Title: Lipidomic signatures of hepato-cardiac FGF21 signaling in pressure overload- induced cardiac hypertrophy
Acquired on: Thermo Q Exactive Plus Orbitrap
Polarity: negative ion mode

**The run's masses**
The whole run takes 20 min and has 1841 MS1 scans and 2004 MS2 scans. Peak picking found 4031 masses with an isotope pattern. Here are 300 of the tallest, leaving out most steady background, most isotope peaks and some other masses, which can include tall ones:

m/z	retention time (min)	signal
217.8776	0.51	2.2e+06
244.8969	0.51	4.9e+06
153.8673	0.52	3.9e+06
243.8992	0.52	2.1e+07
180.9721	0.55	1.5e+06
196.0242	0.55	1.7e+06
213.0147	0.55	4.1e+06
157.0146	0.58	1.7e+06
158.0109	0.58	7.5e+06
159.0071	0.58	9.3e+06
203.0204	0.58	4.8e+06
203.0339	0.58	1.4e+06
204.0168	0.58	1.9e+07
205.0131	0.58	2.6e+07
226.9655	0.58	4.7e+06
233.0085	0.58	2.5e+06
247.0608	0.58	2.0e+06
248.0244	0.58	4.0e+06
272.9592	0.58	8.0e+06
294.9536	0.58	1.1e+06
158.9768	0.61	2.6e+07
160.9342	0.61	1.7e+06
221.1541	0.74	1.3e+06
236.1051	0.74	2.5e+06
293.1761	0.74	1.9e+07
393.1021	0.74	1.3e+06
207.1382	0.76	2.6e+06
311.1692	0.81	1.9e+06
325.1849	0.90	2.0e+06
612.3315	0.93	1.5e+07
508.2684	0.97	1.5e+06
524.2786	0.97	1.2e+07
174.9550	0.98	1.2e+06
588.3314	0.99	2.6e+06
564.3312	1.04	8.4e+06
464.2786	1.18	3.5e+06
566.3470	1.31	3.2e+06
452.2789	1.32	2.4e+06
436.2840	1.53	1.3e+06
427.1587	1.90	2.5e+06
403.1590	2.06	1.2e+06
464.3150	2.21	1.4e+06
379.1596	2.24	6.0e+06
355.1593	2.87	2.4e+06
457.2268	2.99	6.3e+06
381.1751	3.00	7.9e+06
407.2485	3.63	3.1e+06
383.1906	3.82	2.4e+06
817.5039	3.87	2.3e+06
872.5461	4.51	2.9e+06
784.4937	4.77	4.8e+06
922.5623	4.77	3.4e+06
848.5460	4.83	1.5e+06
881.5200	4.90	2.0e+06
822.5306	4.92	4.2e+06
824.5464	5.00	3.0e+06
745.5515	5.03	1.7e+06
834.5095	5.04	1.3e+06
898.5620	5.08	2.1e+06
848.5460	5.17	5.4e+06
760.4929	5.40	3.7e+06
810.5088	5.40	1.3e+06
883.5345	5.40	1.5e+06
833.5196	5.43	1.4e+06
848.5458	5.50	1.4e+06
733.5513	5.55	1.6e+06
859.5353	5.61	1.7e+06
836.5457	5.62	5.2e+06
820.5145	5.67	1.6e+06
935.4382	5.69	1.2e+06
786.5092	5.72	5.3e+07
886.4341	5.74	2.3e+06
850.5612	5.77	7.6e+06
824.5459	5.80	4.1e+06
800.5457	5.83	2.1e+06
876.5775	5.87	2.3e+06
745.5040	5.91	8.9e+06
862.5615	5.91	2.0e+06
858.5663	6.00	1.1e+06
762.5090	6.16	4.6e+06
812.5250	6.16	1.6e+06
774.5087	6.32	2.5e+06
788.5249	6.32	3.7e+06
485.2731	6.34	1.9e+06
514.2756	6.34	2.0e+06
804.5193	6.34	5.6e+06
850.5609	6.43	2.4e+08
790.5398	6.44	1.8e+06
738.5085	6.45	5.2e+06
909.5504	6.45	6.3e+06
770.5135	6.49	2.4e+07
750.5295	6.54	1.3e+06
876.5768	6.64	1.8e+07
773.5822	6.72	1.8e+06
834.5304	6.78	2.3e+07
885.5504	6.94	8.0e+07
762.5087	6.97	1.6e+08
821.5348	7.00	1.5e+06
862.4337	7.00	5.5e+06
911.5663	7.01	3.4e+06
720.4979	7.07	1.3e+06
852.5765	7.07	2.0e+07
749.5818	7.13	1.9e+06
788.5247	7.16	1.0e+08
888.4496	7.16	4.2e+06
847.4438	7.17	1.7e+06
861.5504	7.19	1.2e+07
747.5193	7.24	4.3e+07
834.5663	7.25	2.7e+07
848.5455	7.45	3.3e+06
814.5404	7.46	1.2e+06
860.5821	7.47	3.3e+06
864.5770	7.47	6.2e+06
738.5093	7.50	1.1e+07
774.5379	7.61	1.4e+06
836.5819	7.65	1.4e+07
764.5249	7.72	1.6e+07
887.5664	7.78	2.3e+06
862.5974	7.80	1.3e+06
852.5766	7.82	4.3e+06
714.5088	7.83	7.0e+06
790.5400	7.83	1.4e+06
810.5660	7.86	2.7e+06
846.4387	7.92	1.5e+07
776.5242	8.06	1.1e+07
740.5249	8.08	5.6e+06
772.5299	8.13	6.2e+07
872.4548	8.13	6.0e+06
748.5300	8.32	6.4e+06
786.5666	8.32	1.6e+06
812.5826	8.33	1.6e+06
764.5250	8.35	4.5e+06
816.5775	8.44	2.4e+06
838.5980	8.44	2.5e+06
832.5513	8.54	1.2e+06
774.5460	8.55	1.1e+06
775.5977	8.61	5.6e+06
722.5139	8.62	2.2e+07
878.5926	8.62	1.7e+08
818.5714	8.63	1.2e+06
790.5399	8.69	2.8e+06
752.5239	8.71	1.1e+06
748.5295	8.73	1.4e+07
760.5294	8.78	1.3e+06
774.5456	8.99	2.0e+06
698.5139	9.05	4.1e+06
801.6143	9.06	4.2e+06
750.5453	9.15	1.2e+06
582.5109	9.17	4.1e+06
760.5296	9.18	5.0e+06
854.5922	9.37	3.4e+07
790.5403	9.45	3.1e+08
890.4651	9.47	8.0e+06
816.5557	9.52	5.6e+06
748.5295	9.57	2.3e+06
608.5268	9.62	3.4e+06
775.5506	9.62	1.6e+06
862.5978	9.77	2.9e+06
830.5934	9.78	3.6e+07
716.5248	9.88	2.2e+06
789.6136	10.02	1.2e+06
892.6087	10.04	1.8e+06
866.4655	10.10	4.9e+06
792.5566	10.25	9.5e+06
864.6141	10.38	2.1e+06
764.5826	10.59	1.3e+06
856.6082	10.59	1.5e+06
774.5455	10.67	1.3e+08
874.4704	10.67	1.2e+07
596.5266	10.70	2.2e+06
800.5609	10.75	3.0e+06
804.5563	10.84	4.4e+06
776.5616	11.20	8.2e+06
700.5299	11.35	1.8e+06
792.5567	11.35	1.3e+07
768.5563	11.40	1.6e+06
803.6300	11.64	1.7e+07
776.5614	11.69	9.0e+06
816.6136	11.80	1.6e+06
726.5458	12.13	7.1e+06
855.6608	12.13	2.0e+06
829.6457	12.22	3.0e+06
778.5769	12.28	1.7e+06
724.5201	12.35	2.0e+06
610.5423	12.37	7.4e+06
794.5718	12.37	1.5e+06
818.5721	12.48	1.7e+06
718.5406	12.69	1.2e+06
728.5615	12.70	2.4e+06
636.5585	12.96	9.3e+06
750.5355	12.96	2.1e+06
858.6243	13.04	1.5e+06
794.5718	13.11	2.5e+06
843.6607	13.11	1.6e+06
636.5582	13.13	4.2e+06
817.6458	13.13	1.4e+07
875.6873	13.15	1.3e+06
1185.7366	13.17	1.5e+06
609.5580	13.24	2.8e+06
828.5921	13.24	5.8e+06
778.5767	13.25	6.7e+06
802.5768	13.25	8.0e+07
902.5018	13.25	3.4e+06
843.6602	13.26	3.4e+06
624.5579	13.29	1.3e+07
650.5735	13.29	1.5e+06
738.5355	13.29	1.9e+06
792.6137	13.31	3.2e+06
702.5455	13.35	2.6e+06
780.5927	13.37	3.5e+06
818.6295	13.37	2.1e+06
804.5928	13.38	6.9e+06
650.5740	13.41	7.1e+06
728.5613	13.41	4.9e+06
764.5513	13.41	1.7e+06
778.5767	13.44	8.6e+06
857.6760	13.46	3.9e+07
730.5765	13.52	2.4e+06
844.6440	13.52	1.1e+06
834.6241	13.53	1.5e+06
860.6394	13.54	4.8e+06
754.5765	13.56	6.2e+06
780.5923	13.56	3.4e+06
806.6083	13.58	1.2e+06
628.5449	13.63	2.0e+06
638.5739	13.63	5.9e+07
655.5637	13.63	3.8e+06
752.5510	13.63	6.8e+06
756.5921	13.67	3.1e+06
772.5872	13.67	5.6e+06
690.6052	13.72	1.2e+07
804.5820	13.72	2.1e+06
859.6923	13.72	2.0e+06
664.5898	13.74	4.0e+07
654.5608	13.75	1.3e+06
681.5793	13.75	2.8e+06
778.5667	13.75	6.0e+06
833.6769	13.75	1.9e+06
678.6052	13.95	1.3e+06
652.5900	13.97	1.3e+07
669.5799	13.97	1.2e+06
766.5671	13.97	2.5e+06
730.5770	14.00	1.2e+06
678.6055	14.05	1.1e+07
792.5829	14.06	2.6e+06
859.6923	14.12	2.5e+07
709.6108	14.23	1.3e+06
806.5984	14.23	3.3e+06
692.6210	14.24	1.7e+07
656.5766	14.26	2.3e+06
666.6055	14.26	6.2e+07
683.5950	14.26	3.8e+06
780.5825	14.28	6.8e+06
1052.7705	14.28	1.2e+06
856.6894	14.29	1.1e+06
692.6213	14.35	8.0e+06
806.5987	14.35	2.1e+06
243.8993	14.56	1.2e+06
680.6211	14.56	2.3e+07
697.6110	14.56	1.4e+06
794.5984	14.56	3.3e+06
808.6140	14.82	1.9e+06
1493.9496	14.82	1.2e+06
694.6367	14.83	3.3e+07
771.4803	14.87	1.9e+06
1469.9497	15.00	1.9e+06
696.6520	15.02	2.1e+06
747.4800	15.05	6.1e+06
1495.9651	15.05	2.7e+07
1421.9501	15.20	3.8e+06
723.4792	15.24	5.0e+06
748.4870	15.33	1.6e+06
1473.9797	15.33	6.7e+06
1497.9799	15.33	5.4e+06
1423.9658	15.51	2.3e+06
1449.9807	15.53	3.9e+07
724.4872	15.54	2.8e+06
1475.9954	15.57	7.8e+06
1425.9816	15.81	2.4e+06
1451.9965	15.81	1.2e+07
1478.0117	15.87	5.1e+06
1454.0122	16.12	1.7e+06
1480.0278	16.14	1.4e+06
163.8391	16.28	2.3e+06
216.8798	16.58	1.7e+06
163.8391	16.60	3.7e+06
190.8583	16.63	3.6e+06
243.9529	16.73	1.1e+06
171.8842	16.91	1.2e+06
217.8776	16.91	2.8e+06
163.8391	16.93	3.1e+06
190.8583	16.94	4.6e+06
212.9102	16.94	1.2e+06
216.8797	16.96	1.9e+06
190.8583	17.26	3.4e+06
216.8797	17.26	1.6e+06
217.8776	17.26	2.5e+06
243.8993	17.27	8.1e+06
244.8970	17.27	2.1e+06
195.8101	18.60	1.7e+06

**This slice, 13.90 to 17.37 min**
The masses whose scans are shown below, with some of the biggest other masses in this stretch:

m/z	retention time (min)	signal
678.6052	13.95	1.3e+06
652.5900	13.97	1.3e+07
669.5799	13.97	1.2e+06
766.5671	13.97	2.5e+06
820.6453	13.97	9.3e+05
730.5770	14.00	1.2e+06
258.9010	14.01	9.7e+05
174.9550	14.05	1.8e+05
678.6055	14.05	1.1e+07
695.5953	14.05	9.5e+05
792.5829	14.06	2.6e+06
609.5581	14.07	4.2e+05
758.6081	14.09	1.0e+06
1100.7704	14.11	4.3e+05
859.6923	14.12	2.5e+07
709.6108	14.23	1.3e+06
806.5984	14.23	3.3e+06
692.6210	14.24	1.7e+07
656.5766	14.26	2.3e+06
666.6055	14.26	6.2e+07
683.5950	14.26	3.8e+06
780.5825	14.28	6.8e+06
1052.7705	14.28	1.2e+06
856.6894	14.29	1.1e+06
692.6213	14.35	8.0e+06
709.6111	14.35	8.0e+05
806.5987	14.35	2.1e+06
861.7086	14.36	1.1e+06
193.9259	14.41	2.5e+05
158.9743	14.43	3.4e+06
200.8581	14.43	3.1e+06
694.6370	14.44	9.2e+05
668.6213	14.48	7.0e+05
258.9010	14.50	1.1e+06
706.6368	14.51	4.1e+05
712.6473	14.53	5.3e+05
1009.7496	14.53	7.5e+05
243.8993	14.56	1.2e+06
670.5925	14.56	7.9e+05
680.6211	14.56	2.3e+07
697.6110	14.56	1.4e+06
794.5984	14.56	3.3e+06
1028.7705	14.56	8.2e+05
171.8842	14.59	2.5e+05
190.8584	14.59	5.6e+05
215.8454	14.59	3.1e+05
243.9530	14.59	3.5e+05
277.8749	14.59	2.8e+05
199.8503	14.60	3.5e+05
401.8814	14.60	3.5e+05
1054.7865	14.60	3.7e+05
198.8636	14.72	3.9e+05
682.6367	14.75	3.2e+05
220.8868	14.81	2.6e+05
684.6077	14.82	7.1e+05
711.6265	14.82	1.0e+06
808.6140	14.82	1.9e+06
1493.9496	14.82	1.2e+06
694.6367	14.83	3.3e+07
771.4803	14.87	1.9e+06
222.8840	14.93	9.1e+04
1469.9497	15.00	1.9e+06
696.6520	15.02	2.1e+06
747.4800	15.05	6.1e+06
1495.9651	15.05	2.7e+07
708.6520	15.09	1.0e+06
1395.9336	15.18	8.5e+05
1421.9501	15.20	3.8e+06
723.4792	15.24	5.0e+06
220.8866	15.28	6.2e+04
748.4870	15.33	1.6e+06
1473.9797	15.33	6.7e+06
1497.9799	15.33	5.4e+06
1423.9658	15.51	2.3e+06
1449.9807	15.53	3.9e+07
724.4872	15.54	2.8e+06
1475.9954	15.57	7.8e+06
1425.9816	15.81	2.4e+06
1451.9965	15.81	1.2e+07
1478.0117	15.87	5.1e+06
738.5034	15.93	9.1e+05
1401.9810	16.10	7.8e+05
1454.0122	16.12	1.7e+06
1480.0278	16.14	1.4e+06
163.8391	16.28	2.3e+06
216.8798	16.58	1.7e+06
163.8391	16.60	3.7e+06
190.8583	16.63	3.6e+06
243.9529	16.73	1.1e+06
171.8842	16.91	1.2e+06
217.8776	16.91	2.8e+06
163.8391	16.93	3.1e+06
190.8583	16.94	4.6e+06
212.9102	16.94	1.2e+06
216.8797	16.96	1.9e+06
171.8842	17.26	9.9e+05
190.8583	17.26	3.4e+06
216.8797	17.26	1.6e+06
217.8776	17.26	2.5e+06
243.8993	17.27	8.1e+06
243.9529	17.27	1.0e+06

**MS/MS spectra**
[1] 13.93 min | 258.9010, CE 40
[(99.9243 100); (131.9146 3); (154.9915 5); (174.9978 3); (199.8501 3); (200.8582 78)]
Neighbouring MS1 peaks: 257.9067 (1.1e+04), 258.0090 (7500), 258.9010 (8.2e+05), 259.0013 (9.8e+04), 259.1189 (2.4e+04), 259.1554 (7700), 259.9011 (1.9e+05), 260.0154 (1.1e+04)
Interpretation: Reads as inorganic or metal-containing ion. Confidence 0.80.

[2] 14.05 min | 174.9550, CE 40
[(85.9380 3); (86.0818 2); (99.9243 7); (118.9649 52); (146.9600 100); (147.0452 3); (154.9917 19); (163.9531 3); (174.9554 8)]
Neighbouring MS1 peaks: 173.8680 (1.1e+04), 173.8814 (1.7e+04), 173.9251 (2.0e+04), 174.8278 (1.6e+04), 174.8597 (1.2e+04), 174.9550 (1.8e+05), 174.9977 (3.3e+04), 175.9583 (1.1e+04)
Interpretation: Reads as inorganic or metal-containing ion. Confidence 0.80.

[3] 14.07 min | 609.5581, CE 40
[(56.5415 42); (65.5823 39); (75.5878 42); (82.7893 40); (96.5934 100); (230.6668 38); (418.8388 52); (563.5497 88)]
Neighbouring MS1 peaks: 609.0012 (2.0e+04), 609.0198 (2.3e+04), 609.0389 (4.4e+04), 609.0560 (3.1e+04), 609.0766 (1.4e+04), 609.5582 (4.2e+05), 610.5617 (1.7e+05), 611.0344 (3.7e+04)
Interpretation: Tentative composition C37H73N2O4-. A better scan would help confirm this. Some main peaks are unassigned, so the spectrum may be mixed.

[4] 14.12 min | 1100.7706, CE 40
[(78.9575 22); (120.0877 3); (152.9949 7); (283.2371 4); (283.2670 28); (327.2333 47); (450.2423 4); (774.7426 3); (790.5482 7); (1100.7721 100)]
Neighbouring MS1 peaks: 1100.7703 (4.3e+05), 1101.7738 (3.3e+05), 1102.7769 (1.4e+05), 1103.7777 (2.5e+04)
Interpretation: Tentative composition C67H107NO9P-.

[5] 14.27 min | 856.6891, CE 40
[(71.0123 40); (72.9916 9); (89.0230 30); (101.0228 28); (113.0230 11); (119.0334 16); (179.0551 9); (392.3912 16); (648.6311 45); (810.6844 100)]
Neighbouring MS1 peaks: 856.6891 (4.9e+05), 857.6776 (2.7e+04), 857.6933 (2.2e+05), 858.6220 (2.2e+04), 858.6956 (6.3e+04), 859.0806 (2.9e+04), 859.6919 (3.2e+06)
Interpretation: Ion formula C49H94NO10-; adduct and structure open. Confidence 0.99. Class: Sphingolipids.
Peak assignments:
- 179.0551 C6H11O6-
- 648.6311 C42H82NO3-
- 810.6844 C48H92NO8-

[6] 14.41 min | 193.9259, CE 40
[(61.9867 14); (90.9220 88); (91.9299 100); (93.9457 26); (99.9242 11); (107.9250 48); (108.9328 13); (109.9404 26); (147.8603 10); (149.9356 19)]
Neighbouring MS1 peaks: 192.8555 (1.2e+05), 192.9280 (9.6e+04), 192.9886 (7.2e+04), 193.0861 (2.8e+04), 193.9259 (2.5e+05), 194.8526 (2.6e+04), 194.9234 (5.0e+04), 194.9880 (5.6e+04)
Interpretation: Reads as inorganic or metal-containing ion. Confidence 0.80.

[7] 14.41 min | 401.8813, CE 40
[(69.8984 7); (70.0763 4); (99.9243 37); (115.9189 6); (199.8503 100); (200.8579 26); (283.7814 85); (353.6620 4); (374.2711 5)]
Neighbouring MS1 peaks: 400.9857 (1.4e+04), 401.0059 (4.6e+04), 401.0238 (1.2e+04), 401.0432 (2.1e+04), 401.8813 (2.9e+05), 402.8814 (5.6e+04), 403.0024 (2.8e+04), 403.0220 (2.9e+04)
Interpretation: Reads as inorganic or metal-containing ion. Confidence 0.80.

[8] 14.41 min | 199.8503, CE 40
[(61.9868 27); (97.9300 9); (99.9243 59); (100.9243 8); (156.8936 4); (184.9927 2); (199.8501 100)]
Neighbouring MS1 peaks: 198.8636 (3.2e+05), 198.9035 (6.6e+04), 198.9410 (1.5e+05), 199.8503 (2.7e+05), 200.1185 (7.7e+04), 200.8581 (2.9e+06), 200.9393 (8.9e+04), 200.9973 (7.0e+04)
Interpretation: Reads as inorganic or metal-containing ion. Confidence 0.80.

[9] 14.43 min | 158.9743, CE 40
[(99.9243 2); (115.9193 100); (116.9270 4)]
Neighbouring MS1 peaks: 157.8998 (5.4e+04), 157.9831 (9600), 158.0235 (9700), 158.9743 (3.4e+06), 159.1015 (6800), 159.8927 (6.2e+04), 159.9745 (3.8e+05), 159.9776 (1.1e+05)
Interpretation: Reads as inorganic or metal-containing ion. Confidence 0.80.

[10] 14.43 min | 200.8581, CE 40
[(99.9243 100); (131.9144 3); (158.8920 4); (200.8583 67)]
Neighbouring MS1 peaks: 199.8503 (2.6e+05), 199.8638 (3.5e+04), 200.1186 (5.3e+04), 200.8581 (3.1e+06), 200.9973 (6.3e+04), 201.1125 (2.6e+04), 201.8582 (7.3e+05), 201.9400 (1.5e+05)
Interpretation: Reads as inorganic or metal-containing ion. Confidence 0.80.

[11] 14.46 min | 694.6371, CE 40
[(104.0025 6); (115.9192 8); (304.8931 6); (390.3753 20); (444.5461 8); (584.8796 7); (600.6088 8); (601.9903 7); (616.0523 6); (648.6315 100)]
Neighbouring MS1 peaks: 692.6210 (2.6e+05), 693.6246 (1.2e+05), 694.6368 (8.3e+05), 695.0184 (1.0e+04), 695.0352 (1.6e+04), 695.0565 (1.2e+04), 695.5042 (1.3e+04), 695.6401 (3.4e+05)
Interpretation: Ion formula C43H84NO5-; adduct and structure open. A better scan would help confirm this.

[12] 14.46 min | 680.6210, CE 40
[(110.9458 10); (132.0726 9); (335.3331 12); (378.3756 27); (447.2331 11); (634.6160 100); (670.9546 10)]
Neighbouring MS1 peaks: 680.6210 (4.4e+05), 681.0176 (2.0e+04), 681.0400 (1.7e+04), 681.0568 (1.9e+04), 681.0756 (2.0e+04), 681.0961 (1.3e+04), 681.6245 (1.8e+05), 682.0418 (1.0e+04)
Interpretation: Ion formula C42H82NO5-; adduct and structure open.

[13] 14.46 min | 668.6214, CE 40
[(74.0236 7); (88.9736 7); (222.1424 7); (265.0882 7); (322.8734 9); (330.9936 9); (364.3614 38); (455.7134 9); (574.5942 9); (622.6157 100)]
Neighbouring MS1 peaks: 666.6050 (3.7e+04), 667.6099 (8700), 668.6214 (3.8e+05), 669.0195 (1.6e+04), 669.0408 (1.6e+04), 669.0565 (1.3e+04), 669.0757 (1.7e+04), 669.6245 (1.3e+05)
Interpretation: Ion formula C41H82NO5-; adduct and structure open. Confidence 0.91. Class: Sphingolipids. A better scan would help confirm this.
Peak assignments:
- 574.5942 C39H76NO-
- 622.6157 C40H80NO3-

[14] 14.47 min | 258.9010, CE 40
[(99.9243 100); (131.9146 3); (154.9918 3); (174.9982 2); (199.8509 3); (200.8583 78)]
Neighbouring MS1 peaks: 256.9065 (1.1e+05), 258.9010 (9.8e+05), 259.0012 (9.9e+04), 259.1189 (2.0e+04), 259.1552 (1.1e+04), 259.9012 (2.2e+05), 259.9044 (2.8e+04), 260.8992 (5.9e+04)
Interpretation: Reads as inorganic or metal-containing ion. Confidence 0.80.

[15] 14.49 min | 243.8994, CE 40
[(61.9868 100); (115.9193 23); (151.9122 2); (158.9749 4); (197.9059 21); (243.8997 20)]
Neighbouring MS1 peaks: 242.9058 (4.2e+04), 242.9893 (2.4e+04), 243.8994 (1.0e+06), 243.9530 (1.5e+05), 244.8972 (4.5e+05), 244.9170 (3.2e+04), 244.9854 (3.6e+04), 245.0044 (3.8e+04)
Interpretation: Reads as inorganic or metal-containing ion. A better scan would help confirm this. Confidence 0.78.

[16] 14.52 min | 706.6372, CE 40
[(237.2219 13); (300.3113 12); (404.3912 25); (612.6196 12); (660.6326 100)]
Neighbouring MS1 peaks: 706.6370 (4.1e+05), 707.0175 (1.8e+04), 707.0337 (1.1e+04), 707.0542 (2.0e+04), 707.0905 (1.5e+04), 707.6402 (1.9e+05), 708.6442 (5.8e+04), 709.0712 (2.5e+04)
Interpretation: Ion formula C44H84NO5-; adduct and structure open.

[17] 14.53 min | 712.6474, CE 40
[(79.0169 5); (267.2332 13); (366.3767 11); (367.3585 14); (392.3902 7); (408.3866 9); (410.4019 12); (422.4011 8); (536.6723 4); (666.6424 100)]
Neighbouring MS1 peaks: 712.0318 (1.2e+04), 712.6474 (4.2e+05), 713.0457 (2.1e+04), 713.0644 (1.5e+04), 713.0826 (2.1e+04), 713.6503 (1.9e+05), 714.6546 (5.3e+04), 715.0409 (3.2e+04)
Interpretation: Ion formula C43H86NO6-; adduct and structure open.

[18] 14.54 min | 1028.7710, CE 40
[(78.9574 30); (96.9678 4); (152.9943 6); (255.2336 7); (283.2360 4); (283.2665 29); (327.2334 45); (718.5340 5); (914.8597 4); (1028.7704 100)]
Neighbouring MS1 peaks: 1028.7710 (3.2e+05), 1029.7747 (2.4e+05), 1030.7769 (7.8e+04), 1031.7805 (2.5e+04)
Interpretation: C61H107NO9P-; most likely C61H108NO9P as [M-H]-. No structure assigned.

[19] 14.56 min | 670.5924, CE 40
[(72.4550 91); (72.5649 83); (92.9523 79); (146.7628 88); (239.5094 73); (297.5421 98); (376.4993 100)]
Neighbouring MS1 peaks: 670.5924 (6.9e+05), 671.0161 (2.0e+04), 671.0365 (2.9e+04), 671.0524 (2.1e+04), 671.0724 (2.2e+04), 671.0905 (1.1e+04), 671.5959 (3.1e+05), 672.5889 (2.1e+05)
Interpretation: Elutes with scan 12, and together they fit one molecule, C41H81NO3, as [M+HCOO]- there and [M+Cl]- here. That would make the ion C41H81ClNO3-.

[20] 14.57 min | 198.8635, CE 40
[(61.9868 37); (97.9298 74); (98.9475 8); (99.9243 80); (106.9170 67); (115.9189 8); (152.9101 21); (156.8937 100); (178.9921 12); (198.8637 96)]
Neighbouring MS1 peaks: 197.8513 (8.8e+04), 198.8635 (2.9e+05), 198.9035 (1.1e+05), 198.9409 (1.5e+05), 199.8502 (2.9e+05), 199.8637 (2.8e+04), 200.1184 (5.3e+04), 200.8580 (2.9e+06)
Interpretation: Reads as inorganic or metal-containing ion. Confidence 0.80. The spectrum may be mixed.

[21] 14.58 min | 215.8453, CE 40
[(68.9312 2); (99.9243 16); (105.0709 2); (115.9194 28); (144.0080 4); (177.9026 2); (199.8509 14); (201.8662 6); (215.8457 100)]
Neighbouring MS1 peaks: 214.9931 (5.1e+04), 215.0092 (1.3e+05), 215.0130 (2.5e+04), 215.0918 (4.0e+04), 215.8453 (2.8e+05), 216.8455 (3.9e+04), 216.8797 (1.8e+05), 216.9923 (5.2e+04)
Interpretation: Reads as inorganic or metal-containing ion. Confidence 0.80.

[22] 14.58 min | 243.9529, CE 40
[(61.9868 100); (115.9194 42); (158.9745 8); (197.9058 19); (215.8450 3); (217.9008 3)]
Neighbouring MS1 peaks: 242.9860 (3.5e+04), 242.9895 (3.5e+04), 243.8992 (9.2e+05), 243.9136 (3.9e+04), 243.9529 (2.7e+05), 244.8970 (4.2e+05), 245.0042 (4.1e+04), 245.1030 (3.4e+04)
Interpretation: Reads as inorganic or metal-containing ion. Confidence 0.80. The spectrum may be mixed.

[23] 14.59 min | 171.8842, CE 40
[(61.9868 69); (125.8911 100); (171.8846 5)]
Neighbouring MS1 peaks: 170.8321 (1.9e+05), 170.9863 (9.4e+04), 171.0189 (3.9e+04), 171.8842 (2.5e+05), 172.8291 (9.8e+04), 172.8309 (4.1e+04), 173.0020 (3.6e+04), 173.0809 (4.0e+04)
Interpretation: Reads as inorganic or metal-containing ion. Confidence 0.65.

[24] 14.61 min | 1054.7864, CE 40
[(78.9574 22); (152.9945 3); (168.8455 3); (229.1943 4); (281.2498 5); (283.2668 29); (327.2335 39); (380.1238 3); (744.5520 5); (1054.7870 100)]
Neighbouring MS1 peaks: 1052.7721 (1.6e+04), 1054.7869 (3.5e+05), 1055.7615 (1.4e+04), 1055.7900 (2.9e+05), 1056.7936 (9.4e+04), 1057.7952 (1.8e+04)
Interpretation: C63H109NO9P-; most likely C63H110NO9P as [M-H]-. No structure assigned.

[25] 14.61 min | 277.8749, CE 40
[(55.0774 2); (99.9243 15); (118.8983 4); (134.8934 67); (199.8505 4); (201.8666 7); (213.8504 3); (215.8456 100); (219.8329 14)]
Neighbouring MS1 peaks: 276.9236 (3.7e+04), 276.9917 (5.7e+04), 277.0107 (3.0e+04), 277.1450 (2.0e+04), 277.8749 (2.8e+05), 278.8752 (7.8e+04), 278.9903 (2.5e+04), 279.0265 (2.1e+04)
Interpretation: Reads as inorganic or metal-containing ion. Confidence 0.80.

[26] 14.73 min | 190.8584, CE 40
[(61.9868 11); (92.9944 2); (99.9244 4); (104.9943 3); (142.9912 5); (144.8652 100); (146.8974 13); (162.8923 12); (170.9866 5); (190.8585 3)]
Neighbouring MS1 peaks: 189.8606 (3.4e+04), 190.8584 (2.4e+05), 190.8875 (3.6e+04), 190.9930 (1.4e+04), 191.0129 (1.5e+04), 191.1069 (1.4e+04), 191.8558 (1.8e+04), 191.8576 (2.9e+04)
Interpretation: Reads as inorganic or metal-containing ion. Confidence 0.80.

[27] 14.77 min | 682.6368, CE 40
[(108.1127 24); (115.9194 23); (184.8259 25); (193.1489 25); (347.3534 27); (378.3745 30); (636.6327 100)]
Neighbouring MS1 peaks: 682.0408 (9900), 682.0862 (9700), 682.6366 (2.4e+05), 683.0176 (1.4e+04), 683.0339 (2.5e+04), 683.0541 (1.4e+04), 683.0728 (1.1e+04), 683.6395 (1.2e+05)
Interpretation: Ion formula C42H84NO5-; adduct and structure open.

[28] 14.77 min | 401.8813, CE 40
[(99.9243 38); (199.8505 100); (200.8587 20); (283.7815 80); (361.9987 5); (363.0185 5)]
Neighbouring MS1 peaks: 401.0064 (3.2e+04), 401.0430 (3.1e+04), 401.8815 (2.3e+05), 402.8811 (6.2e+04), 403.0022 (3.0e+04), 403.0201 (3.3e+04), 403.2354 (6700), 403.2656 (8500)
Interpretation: Reads as inorganic or metal-containing ion. Confidence 0.80.

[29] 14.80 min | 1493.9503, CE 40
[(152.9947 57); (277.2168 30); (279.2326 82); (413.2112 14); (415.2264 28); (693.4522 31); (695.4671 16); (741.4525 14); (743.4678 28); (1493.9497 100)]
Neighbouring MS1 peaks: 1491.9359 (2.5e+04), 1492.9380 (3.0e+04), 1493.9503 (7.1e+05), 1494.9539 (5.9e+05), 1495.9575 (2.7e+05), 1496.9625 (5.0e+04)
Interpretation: C85H139O17P2-; most likely C85H140O17P2 as [M-H]-. No structure assigned. Confidence 0.76. Class: Glycerophospholipids.
Peak assignments:
- 152.9947 C3H6O5P-
- 277.2168 C18H29O2-
- 279.2326 C18H31O2-
- 413.2112 C28H29O3-
- 1493.9497 C85H139O17P2- precursor

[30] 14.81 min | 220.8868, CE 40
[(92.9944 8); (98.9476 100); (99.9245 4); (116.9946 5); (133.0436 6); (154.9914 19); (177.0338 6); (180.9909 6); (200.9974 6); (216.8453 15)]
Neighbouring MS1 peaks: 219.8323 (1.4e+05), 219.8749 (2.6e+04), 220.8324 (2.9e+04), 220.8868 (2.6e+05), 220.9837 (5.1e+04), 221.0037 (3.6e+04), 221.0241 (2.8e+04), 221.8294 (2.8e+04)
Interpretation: Reads as inorganic or metal-containing ion. Confidence 0.80.

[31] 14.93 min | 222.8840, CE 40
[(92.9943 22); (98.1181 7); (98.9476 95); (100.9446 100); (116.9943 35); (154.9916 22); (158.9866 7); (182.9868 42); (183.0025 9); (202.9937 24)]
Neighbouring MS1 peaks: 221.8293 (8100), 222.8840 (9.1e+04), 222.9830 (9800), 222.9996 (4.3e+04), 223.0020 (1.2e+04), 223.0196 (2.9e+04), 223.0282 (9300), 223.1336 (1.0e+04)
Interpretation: Reads as inorganic or metal-containing ion. A better scan would help confirm this. Confidence 0.78. The spectrum may be mixed.

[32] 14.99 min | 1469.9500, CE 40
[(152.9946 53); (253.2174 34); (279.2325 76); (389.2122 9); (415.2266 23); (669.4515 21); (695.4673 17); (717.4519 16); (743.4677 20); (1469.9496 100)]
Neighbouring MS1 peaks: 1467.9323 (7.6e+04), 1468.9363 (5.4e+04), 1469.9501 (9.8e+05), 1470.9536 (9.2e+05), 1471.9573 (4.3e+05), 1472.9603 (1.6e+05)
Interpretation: Tentatively the lipid CL 74:11 (C83H140O17P2, [M-H]-). Confidence 0.57.
Peak assignments:
- 253.2174 C16H29O2-
- 279.2325 C18H31O2-
- 389.2122 C26H29O3-
- 415.2266 C28H31O3-
- 1469.9496 C83H139O17P2- precursor

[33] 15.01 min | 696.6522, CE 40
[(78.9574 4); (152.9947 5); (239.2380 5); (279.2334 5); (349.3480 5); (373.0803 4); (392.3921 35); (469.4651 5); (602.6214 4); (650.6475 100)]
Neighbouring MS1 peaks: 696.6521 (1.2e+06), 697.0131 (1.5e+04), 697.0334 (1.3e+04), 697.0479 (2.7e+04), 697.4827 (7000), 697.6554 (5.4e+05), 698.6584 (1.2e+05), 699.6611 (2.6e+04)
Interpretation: Ion formula C43H86NO5-; adduct and structure open. A better scan would help confirm this.

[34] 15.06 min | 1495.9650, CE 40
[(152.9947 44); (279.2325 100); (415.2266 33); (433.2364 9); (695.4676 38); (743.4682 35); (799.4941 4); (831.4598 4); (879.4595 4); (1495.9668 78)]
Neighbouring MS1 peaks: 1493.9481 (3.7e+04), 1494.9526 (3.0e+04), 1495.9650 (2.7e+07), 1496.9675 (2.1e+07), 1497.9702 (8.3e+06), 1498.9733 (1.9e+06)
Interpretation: C85H141O17P2-; most likely C85H142O17P2 as [M-H]-. No structure assigned. Confidence 0.77. Class: Glycerophospholipids.
Peak assignments:
- 279.2325 C18H31O2-
- 415.2266 C28H31O3-
- 433.2364 C21H38O7P-
- 1495.9668 C85H141O17P2- precursor

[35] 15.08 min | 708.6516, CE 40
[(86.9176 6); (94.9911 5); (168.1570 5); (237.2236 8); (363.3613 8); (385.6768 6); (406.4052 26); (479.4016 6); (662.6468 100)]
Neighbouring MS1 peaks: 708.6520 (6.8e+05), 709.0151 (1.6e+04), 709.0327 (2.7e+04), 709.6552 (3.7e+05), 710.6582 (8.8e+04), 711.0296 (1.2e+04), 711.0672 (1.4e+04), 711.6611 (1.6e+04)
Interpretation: Ion formula C44H86NO5-; adduct and structure open. Confidence 1.00. Class: Sphingolipids.
Peak assignments:
- 406.4052 C27H52NO-
- 662.6468 C43H84NO3-

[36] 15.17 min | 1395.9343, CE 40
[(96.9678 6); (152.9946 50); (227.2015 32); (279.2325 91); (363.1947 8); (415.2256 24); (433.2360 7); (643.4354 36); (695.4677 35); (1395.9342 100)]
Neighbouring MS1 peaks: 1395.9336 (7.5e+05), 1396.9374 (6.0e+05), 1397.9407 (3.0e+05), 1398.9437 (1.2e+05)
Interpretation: Tentative composition C77H137O17P2-. Confidence 0.53.
Peak assignments:
- 227.2015 C14H27O2-
- 279.2325 C18H31O2-
- 363.1947 C17H32O6P-
- 415.2256 C21H36O6P-
- 433.2360 C21H38O7P-
- 1395.9342 C77H137O17P2- precursor

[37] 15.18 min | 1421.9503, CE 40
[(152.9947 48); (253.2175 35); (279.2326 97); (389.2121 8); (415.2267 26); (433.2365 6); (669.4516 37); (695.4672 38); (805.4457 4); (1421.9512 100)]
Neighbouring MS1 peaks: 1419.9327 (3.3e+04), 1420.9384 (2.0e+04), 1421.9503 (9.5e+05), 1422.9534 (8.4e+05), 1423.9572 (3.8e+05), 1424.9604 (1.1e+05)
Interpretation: C79H139O17P2-; most likely C79H140O17P2 as [M-H]-. No structure assigned. Confidence 0.72. Class: Glycerophospholipids.
Peak assignments:
- 152.9947 C3H6O5P-
- 253.2175 C16H29O2-
- 279.2326 C18H31O2-
- 389.2121 C26H29O3-
- 415.2267 C28H31O3-
- 433.2365 C21H38O7P-
- 1421.9512 C79H139O17P2- precursor

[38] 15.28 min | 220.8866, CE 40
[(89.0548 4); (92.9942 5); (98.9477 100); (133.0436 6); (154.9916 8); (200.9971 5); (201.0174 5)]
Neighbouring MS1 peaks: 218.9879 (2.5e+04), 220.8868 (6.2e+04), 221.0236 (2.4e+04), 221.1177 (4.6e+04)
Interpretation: Reads as inorganic or metal-containing ion. A better scan would help confirm this. Confidence 0.78. The spectrum may be mixed.

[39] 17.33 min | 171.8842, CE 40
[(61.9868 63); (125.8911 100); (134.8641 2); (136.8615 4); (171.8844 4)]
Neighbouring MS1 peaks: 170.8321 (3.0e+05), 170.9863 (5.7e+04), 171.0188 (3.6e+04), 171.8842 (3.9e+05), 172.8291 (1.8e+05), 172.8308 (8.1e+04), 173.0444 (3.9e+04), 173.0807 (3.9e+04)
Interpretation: Reads as inorganic or metal-containing ion. Confidence 0.80.

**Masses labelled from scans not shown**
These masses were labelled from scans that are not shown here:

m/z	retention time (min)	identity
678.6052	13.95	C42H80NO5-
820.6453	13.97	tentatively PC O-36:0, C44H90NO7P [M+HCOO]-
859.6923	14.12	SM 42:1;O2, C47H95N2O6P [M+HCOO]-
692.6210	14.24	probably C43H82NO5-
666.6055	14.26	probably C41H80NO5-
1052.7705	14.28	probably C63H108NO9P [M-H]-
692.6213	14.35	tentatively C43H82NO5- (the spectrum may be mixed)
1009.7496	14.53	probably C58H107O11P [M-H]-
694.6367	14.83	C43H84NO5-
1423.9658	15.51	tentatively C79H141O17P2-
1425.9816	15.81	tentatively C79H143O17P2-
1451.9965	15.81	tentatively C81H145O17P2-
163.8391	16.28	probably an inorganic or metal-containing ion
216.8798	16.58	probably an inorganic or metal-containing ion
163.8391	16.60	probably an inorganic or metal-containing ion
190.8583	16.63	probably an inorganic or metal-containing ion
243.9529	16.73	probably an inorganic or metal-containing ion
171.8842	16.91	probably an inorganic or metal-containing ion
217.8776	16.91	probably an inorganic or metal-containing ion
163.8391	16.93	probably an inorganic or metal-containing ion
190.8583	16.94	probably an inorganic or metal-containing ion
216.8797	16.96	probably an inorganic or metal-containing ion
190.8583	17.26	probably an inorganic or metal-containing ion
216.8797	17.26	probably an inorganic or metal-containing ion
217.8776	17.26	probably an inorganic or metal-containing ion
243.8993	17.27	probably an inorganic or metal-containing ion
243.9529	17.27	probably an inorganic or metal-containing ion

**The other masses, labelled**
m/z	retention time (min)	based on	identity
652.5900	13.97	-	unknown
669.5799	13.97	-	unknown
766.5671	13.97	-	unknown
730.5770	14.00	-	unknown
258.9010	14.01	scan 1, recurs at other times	probably an inorganic or metal-containing ion (perhaps background, or a peak's tail)
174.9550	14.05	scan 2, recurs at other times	probably an inorganic or metal-containing ion (perhaps background, or a peak's tail)
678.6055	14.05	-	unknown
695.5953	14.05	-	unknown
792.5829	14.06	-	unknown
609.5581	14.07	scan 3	tentatively C37H73N2O4- (the spectrum may be mixed)
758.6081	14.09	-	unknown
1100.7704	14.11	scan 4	tentatively C67H107NO9P-
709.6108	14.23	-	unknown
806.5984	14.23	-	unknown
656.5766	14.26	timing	probably [M+Cl]- of the molecule that gives 666.6055 (C40H79NO3)
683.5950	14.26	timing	probably [M+NO3]- of the molecule that gives 666.6055 (C40H79NO3)
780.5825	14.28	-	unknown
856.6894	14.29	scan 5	C49H94NO10-
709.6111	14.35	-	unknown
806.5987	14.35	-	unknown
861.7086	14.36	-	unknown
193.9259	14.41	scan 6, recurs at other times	probably an inorganic or metal-containing ion (perhaps background, or a peak's tail)
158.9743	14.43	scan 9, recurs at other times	probably an inorganic or metal-containing ion (perhaps background, or a peak's tail)
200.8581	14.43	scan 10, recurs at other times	probably an inorganic or metal-containing ion (perhaps background, or a peak's tail)
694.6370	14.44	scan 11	probably C43H84NO5-
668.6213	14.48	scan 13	probably C41H82NO5-
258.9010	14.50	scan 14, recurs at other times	probably an inorganic or metal-containing ion (perhaps background, or a peak's tail)
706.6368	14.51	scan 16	probably C44H84NO5-
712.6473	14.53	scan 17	probably C43H86NO6-
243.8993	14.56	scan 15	probably an inorganic or metal-containing ion
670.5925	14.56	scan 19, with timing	probably [M+Cl]- of the molecule that gives 680.6211 (C41H81NO3)
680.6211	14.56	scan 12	probably C42H82NO5-, which with 670.5925 and 697.6110 fits [M+HCOO]- of C41H81NO3
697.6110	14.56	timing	probably [M+NO3]- of the molecule that gives 680.6211 (C41H81NO3)
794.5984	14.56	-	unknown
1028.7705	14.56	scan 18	probably C61H108NO9P [M-H]-
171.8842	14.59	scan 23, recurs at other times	probably an inorganic or metal-containing ion (perhaps background, or a peak's tail)
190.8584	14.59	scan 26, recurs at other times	probably an inorganic or metal-containing ion (perhaps background, or a peak's tail)
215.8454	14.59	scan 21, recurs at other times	probably an inorganic or metal-containing ion (perhaps background, or a peak's tail)
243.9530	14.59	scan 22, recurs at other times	probably an inorganic or metal-containing ion (perhaps background, or a peak's tail)
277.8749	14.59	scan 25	probably an inorganic or metal-containing ion
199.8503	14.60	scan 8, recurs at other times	probably an inorganic or metal-containing ion (perhaps background, or a peak's tail)
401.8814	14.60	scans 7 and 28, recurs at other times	probably an inorganic or metal-containing ion (perhaps background, or a peak's tail)
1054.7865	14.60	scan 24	probably C63H110NO9P [M-H]-
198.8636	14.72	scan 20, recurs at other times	probably an inorganic or metal-containing ion (perhaps background, or a peak's tail)
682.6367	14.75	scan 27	probably C42H84NO5-
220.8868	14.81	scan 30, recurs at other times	probably an inorganic or metal-containing ion (perhaps background, or a peak's tail)
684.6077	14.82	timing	probably [M+Cl]- of the molecule that gives 694.6367 (C42H83NO3)
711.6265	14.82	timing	probably [M+NO3]- of the molecule that gives 694.6367 (C42H83NO3)
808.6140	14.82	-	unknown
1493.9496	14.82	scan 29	probably C85H140O17P2 [M-H]-
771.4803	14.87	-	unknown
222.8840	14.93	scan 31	probably an inorganic or metal-containing ion
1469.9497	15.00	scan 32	tentatively CL 74:11, C83H140O17P2 [M-H]-
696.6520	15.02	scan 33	probably C43H86NO5-
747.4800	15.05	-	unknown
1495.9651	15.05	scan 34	probably C85H142O17P2 [M-H]-
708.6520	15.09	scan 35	C44H86NO5-
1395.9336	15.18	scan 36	tentatively C77H137O17P2-
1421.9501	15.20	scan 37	probably C79H140O17P2 [M-H]-
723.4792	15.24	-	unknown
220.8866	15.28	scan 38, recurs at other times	probably an inorganic or metal-containing ion (perhaps background, or a peak's tail)
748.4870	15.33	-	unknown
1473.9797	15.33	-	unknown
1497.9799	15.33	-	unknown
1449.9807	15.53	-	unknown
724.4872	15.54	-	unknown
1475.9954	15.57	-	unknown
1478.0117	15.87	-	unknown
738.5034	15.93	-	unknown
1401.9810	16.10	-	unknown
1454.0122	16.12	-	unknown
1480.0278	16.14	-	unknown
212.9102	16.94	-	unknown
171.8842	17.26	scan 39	probably an inorganic or metal-containing ion

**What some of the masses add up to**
- At 14.26 min, 3 masses probably come from one molecule, C40H79NO3: 666.6055 [M+HCOO]-, 656.5766 [M+Cl]- and 683.5950 [M+NO3]-.
- At 14.56 min, 3 masses probably come from one molecule, C41H81NO3: 680.6211 [M+HCOO]-, 670.5925 [M+Cl]- and 697.6110 [M+NO3]-.
- At 14.83 min, 3 masses probably come from one molecule, C42H83NO3: 694.6367 [M+HCOO]-, 684.6077 [M+Cl]- and 711.6265 [M+NO3]-.